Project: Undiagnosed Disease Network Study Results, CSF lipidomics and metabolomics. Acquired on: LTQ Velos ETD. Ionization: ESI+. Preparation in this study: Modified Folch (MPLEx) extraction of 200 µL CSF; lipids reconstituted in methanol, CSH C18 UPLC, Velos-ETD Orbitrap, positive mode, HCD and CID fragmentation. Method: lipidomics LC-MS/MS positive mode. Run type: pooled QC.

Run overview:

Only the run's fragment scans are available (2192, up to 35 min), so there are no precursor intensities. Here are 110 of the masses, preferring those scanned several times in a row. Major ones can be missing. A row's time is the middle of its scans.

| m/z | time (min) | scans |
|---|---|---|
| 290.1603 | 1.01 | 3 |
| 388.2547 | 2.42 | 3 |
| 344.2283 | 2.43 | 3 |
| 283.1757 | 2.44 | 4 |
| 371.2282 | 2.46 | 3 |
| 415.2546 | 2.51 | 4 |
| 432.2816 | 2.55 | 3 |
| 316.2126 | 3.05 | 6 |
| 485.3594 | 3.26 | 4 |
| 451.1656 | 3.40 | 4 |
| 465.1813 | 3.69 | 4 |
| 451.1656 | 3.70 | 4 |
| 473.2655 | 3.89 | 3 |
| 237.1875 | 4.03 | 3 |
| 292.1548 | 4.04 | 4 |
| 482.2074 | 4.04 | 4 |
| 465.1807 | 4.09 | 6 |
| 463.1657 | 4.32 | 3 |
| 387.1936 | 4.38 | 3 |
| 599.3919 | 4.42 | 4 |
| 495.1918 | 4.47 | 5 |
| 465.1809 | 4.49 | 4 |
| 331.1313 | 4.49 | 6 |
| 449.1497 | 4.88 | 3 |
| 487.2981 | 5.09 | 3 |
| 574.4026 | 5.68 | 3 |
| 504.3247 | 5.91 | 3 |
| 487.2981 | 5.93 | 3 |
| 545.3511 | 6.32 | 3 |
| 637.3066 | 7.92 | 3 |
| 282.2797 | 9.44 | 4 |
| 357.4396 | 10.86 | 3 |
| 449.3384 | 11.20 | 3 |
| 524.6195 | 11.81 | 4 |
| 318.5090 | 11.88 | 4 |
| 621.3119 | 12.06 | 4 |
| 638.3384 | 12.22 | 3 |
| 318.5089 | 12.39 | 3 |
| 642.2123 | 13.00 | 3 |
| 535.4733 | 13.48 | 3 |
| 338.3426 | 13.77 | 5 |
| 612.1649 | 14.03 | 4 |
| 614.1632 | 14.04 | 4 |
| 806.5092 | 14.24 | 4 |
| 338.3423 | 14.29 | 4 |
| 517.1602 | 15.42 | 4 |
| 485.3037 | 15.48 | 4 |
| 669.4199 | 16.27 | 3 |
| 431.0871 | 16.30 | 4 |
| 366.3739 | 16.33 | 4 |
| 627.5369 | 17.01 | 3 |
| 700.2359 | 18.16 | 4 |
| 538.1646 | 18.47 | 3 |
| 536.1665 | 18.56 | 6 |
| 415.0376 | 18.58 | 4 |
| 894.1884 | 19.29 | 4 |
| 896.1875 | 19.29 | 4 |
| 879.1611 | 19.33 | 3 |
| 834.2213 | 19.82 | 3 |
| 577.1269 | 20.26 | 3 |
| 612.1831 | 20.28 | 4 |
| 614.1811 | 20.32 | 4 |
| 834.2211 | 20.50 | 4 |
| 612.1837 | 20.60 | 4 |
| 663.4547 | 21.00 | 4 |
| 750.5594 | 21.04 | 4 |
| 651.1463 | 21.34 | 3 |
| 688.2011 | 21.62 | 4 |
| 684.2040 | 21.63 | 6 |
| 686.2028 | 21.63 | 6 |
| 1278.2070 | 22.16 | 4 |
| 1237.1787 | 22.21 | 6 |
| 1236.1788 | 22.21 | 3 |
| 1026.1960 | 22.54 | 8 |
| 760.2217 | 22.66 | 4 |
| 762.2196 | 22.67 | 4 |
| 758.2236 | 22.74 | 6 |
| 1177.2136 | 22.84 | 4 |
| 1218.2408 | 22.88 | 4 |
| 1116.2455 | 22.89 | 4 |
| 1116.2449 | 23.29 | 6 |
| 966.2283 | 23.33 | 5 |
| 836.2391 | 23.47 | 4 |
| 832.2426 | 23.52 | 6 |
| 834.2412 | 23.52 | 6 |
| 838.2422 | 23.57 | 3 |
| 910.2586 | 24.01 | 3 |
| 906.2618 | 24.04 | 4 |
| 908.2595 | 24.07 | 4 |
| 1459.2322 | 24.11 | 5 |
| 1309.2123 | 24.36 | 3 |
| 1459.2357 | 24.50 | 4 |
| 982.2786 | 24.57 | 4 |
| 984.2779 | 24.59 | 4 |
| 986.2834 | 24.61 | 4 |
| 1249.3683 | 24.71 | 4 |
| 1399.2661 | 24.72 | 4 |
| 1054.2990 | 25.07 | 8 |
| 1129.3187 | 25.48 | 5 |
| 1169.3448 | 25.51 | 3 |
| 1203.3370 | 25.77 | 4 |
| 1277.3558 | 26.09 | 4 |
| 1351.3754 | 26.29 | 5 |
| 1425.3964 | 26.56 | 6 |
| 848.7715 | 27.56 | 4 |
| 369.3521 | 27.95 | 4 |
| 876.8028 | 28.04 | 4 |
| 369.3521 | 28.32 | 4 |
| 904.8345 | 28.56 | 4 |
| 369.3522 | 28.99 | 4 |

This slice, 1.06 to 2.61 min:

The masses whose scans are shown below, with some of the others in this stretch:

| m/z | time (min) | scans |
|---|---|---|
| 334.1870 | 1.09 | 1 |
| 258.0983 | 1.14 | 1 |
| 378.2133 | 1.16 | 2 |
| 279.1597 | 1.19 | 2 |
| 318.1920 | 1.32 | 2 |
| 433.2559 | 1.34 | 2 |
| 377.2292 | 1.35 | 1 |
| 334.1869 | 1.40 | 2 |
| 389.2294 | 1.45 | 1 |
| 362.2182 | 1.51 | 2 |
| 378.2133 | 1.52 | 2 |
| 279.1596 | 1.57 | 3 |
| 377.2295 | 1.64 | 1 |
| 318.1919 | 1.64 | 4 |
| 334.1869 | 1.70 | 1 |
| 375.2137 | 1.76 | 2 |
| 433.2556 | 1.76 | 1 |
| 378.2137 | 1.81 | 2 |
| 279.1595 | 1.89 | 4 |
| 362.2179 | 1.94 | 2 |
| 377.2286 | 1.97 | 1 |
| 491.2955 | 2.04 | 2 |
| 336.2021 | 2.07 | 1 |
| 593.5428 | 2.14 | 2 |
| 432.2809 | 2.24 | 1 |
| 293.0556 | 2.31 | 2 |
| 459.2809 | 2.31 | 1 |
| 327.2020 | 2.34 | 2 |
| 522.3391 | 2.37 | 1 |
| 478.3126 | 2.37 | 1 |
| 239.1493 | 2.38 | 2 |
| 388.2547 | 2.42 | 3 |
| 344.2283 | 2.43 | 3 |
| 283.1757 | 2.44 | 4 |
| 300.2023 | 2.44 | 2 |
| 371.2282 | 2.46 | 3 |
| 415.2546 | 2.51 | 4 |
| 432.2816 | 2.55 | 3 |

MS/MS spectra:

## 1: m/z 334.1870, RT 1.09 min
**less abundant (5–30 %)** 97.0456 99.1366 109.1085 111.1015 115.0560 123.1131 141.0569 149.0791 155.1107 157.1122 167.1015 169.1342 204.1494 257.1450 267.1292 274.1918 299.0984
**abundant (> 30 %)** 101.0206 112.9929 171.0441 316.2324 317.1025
By mass alone: 169.1342 C9H17N2O+. No confident formula. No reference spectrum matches.

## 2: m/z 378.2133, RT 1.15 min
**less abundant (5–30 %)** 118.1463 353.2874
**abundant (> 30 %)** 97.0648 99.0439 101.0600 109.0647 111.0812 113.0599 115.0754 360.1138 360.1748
By mass alone: 115.0754 C6H11O2+, 113.0599 C6H9O2+, 111.0812 C7H11O+, 109.0647 C7H9O+, 101.0600 C5H9O2+, 99.0439 C5H7O2+, 97.0648 C6H9O+. No confident formula. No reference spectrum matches.

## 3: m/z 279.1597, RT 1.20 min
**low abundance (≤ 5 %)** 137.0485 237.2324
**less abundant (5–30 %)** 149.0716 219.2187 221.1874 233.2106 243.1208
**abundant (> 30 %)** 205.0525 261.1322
Ion formula C16H23O4+; adduct and structure open. A better scan would help confirm this. Much of the strong signal is not assigned to this ion.

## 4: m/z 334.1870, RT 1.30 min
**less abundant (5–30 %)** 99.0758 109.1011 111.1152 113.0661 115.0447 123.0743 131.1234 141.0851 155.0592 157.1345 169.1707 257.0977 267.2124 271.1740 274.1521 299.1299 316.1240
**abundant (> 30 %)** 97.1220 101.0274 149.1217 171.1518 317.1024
Ion formula probably C15H28NO7+. A better scan would help confirm this. Much of the strong signal is not assigned to this ion.

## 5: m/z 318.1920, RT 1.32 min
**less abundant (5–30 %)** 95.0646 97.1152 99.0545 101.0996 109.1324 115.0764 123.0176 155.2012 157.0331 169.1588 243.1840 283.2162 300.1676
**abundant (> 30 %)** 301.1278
Ion formula C15H28NO6+; adduct and structure open. A better scan would help confirm this. Much of the strong signal is not assigned to this ion.

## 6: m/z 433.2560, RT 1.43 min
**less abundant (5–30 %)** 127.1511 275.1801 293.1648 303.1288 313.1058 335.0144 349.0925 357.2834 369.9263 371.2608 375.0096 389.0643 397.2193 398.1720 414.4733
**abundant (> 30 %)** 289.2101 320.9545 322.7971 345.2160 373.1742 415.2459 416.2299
Precursor loses NH3 to 416.2299, H2O to 415.2459. No confident formula. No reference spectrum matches.

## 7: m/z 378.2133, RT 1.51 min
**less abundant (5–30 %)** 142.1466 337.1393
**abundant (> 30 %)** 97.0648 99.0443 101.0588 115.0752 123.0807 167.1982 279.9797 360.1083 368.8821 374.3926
Likely formula C17H28O8 ([M+NH4]+, ion C17H32NO8+). A better scan would help confirm this. (p = 0.70).
Assigned peaks: m/z 97.0648 C6H9O+; m/z 99.0443 C5H7O2+; m/z 115.0752 C6H11O2+; m/z 123.0807 C8H11O+

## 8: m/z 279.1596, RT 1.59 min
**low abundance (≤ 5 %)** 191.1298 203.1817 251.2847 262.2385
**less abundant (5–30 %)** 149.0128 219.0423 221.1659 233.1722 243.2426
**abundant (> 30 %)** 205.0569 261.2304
Ion formula C16H23O4+; adduct and structure open. A better scan would help confirm this. Much of the strong signal is not assigned to this ion.

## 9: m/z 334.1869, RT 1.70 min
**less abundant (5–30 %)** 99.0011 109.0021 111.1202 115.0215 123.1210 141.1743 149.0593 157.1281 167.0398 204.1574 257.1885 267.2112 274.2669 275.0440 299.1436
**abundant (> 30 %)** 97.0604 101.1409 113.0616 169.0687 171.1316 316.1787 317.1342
Ion formula probably C15H28NO7+. A better scan would help confirm this. Much of the strong signal is not assigned to this ion.

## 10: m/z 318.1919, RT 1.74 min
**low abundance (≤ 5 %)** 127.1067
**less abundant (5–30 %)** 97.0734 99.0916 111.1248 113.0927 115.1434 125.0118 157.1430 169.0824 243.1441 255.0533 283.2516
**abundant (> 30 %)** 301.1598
Ion formula C15H28NO6+; adduct and structure open. A better scan would help confirm this. Much of the strong signal is not assigned to this ion.

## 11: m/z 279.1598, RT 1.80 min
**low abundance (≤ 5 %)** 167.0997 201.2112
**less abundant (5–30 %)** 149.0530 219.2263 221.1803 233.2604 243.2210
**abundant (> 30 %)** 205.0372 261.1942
Ion formula C16H23O4+; adduct and structure open. A better scan would help confirm this. Much of the strong signal is not assigned to this ion.

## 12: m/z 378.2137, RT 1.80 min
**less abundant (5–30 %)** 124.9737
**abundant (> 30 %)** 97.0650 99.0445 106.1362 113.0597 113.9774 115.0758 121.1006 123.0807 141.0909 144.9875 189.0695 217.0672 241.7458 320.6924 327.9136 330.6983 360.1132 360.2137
Likely formula C17H28O8 ([M+NH4]+, ion C17H32NO8+). A better scan would help confirm this. (p = 0.70).
Assigned peaks: m/z 97.0650 C6H9O+; m/z 99.0445 C5H7O2+; m/z 113.0597 C6H9O2+; m/z 115.0758 C6H11O2+; m/z 121.1006 C9H13+; m/z 123.0807 C8H11O+; m/z 141.0909 C8H13O2+; m/z 189.0695 C15H9+

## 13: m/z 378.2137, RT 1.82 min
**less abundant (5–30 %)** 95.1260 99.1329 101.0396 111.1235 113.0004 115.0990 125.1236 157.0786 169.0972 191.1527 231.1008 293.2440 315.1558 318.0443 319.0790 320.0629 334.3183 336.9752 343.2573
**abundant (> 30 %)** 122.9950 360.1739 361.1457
Ion formula probably C17H32NO8+. A better scan would help confirm this. Much of the strong signal is not assigned to this ion.

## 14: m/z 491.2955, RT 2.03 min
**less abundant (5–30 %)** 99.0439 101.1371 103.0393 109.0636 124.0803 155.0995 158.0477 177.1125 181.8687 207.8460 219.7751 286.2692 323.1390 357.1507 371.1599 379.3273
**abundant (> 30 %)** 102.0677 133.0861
By mass alone: 133.0861 C6H13O3+, 103.0393 C4H7O3+, 99.0439 C5H7O2+. Commonly read as 133.0861 (polyethylene glycol unit), though other structures fit. No confident formula. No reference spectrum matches.

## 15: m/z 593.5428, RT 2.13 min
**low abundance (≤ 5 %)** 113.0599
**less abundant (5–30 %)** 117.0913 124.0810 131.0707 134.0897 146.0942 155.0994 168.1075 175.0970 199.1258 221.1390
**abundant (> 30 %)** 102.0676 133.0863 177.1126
By mass alone: 133.0863 C6H13O3+, 131.0707 C6H11O3+, 117.0913 C6H13O2+. Commonly read as 133.0863 (polyethylene glycol unit), though other structures fit. No confident formula. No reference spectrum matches.

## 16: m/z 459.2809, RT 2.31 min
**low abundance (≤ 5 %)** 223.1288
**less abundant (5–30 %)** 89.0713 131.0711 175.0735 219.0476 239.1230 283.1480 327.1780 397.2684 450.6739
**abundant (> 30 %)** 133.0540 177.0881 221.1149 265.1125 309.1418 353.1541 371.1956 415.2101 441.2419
Ion formula probably C20H43O11+. This ion alone may not settle the call. Much of the strong signal is not assigned to this ion.

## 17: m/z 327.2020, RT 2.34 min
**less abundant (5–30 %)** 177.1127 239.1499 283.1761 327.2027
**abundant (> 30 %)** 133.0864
Ion formula C14H31O8+; adduct and structure open. (p = 1.00). Class: Organooxygen compounds.
Assigned peaks: m/z 133.0864 C6H13O3+; m/z 177.1127 C8H17O4+; m/z 239.1499 C10H23O6+; m/z 283.1761 C12H27O7+; m/z 327.2027 precursor

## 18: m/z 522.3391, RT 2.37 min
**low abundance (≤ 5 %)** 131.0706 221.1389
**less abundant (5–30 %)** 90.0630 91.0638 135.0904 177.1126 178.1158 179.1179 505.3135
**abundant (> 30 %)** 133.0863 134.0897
Precursor loses NH3 to 505.3135. By mass alone: 133.0863 C6H13O3+. Commonly read as 133.0863 (polyethylene glycol unit), though other structures fit. No confident formula. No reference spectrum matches.

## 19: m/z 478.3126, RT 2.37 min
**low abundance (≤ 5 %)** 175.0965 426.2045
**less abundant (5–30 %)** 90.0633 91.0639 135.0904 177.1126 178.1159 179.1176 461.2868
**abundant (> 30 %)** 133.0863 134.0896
Precursor loses NH3 to 461.2868. By mass alone: 133.0863 C6H13O3+. Commonly read as 133.0863 (polyethylene glycol unit), though other structures fit. No confident formula. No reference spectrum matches.

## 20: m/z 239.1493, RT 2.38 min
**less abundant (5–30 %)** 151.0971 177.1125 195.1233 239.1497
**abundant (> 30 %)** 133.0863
C10H22O6, seen as [M+H]+; assigned to pentaethylene glycol, OCCOCCOCCOCCOCCO. (p = 0.93). Class: Organooxygen compounds.
Chance of each structure for C10H22O6 [M+H]+: pentaethylene glycol, OCCOCCOCCOCCOCCO: 93%; other: 7%
Assigned peaks: m/z 133.0863 C6H13O3+ (*CCOCCOCCO); m/z 151.0971 C6H15O4+ (*OCCOCCOCCO); m/z 177.1125 C8H17O4+ (*CCOCCOCCOCCO); m/z 195.1233 C8H19O5+; m/z 239.1497 precursor

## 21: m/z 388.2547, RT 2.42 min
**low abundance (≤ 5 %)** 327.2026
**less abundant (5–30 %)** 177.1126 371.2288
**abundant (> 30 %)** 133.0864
C16H34O9, seen as [M+NH4]+; assigned to Octaethylene glycol, OCCOCCOCCOCCOCCOCCOCCOCCO. (p = 0.92). Class: Organooxygen compounds.
Chance of each structure for C16H34O9 [M+NH4]+: Octaethylene glycol, OCCOCCOCCOCCOCCOCCOCCOCCO: 92%; other: 8%
Assigned peaks: m/z 133.0864 C6H13O3+ (*CCOCCOCCO); m/z 177.1126 C8H17O4+ (*CCOCCOCCOCCO); m/z 327.2026 C14H31O8+ (*OCCOCCOCCOCCOCCOCCOCCO); m/z 371.2288 C16H35O9+

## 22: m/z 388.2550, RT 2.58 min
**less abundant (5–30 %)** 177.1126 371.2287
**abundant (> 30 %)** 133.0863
C16H34O9, seen as [M+NH4]+; assigned to Octaethylene glycol, OCCOCCOCCOCCOCCOCCOCCOCCO. (p = 0.92). Class: Organooxygen compounds.
Chance of each structure for C16H34O9 [M+NH4]+: Octaethylene glycol, OCCOCCOCCOCCOCCOCCOCCOCCO: 92%; other: 8%
Assigned peaks: m/z 133.0863 C6H13O3+ (*CCOCCOCCO); m/z 177.1126 C8H17O4+ (*CCOCCOCCOCCO); m/z 371.2287 C16H35O9+

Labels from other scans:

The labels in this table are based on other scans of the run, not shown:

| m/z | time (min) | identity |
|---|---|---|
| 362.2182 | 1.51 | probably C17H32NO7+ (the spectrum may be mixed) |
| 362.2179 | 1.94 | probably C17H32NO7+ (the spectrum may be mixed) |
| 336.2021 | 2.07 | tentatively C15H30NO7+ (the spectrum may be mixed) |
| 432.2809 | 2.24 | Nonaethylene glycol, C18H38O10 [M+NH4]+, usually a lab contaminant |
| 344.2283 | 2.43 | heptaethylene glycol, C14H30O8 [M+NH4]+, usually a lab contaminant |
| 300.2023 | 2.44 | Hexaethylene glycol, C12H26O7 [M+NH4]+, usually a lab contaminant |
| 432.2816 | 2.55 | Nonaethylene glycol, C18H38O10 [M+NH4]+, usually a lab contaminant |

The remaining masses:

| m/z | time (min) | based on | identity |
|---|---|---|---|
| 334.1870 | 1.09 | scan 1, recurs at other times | unlabelled (perhaps background, or a peak's tail) |
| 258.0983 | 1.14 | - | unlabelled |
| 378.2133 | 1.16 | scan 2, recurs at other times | unlabelled (perhaps background, or a peak's tail) |
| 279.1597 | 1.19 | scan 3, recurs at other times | probably C16H23O4+ (the spectrum may be mixed) (perhaps background, or a peak's tail) |
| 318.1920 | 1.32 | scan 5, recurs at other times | probably C15H28NO6+ (the spectrum may be mixed) (perhaps background, or a peak's tail) |
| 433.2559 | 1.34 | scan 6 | unlabelled |
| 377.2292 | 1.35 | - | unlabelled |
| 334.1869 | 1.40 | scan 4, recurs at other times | tentatively C15H28NO7+ (the spectrum may be mixed) (perhaps background, or a peak's tail) |
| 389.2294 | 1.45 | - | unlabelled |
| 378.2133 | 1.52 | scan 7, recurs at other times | probably C17H28O8 [M+NH4]+ (perhaps background, or a peak's tail) |
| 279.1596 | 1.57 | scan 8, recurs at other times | probably C16H23O4+ (the spectrum may be mixed) (perhaps background, or a peak's tail) |
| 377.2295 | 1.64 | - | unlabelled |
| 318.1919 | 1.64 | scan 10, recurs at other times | probably C15H28NO6+ (the spectrum may be mixed) (perhaps background, or a peak's tail) |
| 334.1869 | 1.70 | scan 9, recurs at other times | tentatively C15H28NO7+ (the spectrum may be mixed) (perhaps background, or a peak's tail) |
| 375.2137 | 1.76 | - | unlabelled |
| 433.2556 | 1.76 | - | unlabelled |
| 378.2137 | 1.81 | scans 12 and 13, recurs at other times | probably C17H28O8 [M+NH4]+ (perhaps background, or a peak's tail) |
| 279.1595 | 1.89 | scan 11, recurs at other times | probably C16H23O4+ (the spectrum may be mixed) (perhaps background, or a peak's tail) |
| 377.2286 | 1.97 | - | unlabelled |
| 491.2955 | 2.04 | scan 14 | unlabelled |
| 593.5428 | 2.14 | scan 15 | unlabelled |
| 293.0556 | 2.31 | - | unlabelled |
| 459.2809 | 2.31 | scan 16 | tentatively C20H43O11+ (the spectrum may be mixed), in a PEG-type series, so probably a contaminant |
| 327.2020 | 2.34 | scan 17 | C14H31O8+, in a PEG-type series, so probably a contaminant |
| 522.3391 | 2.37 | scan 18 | unlabelled |
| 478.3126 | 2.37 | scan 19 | unlabelled |
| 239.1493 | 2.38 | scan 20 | pentaethylene glycol, C10H22O6 [M+H]+, usually a lab contaminant |
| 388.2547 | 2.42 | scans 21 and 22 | Octaethylene glycol, C16H34O9 [M+NH4]+, usually a lab contaminant |
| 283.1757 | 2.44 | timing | probably [M+H]+ of the molecule that gives 300.2023 (Hexaethylene glycol), usually a lab contaminant |
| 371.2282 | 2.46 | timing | probably [M+H]+ of the molecule that gives 388.2547 (Octaethylene glycol), usually a lab contaminant |
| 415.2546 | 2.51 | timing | probably [M+H]+ of the molecule that gives 432.2816 (Nonaethylene glycol), usually a lab contaminant |

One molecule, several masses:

- At 2.42 min, 2 masses probably come from one molecule, Octaethylene glycol (C16H34O9), usually a lab contaminant: 388.2547 [M+NH4]+ and 371.2282 [M+H]+.
- At 2.44 min, 2 masses probably come from one molecule, Hexaethylene glycol (C12H26O7), usually a lab contaminant: 300.2023 [M+NH4]+ and 283.1757 [M+H]+.
- At 2.55 min, 2 masses probably come from one molecule, Nonaethylene glycol (C18H38O10), usually a lab contaminant: 432.2816 [M+NH4]+ and 415.2546 [M+H]+.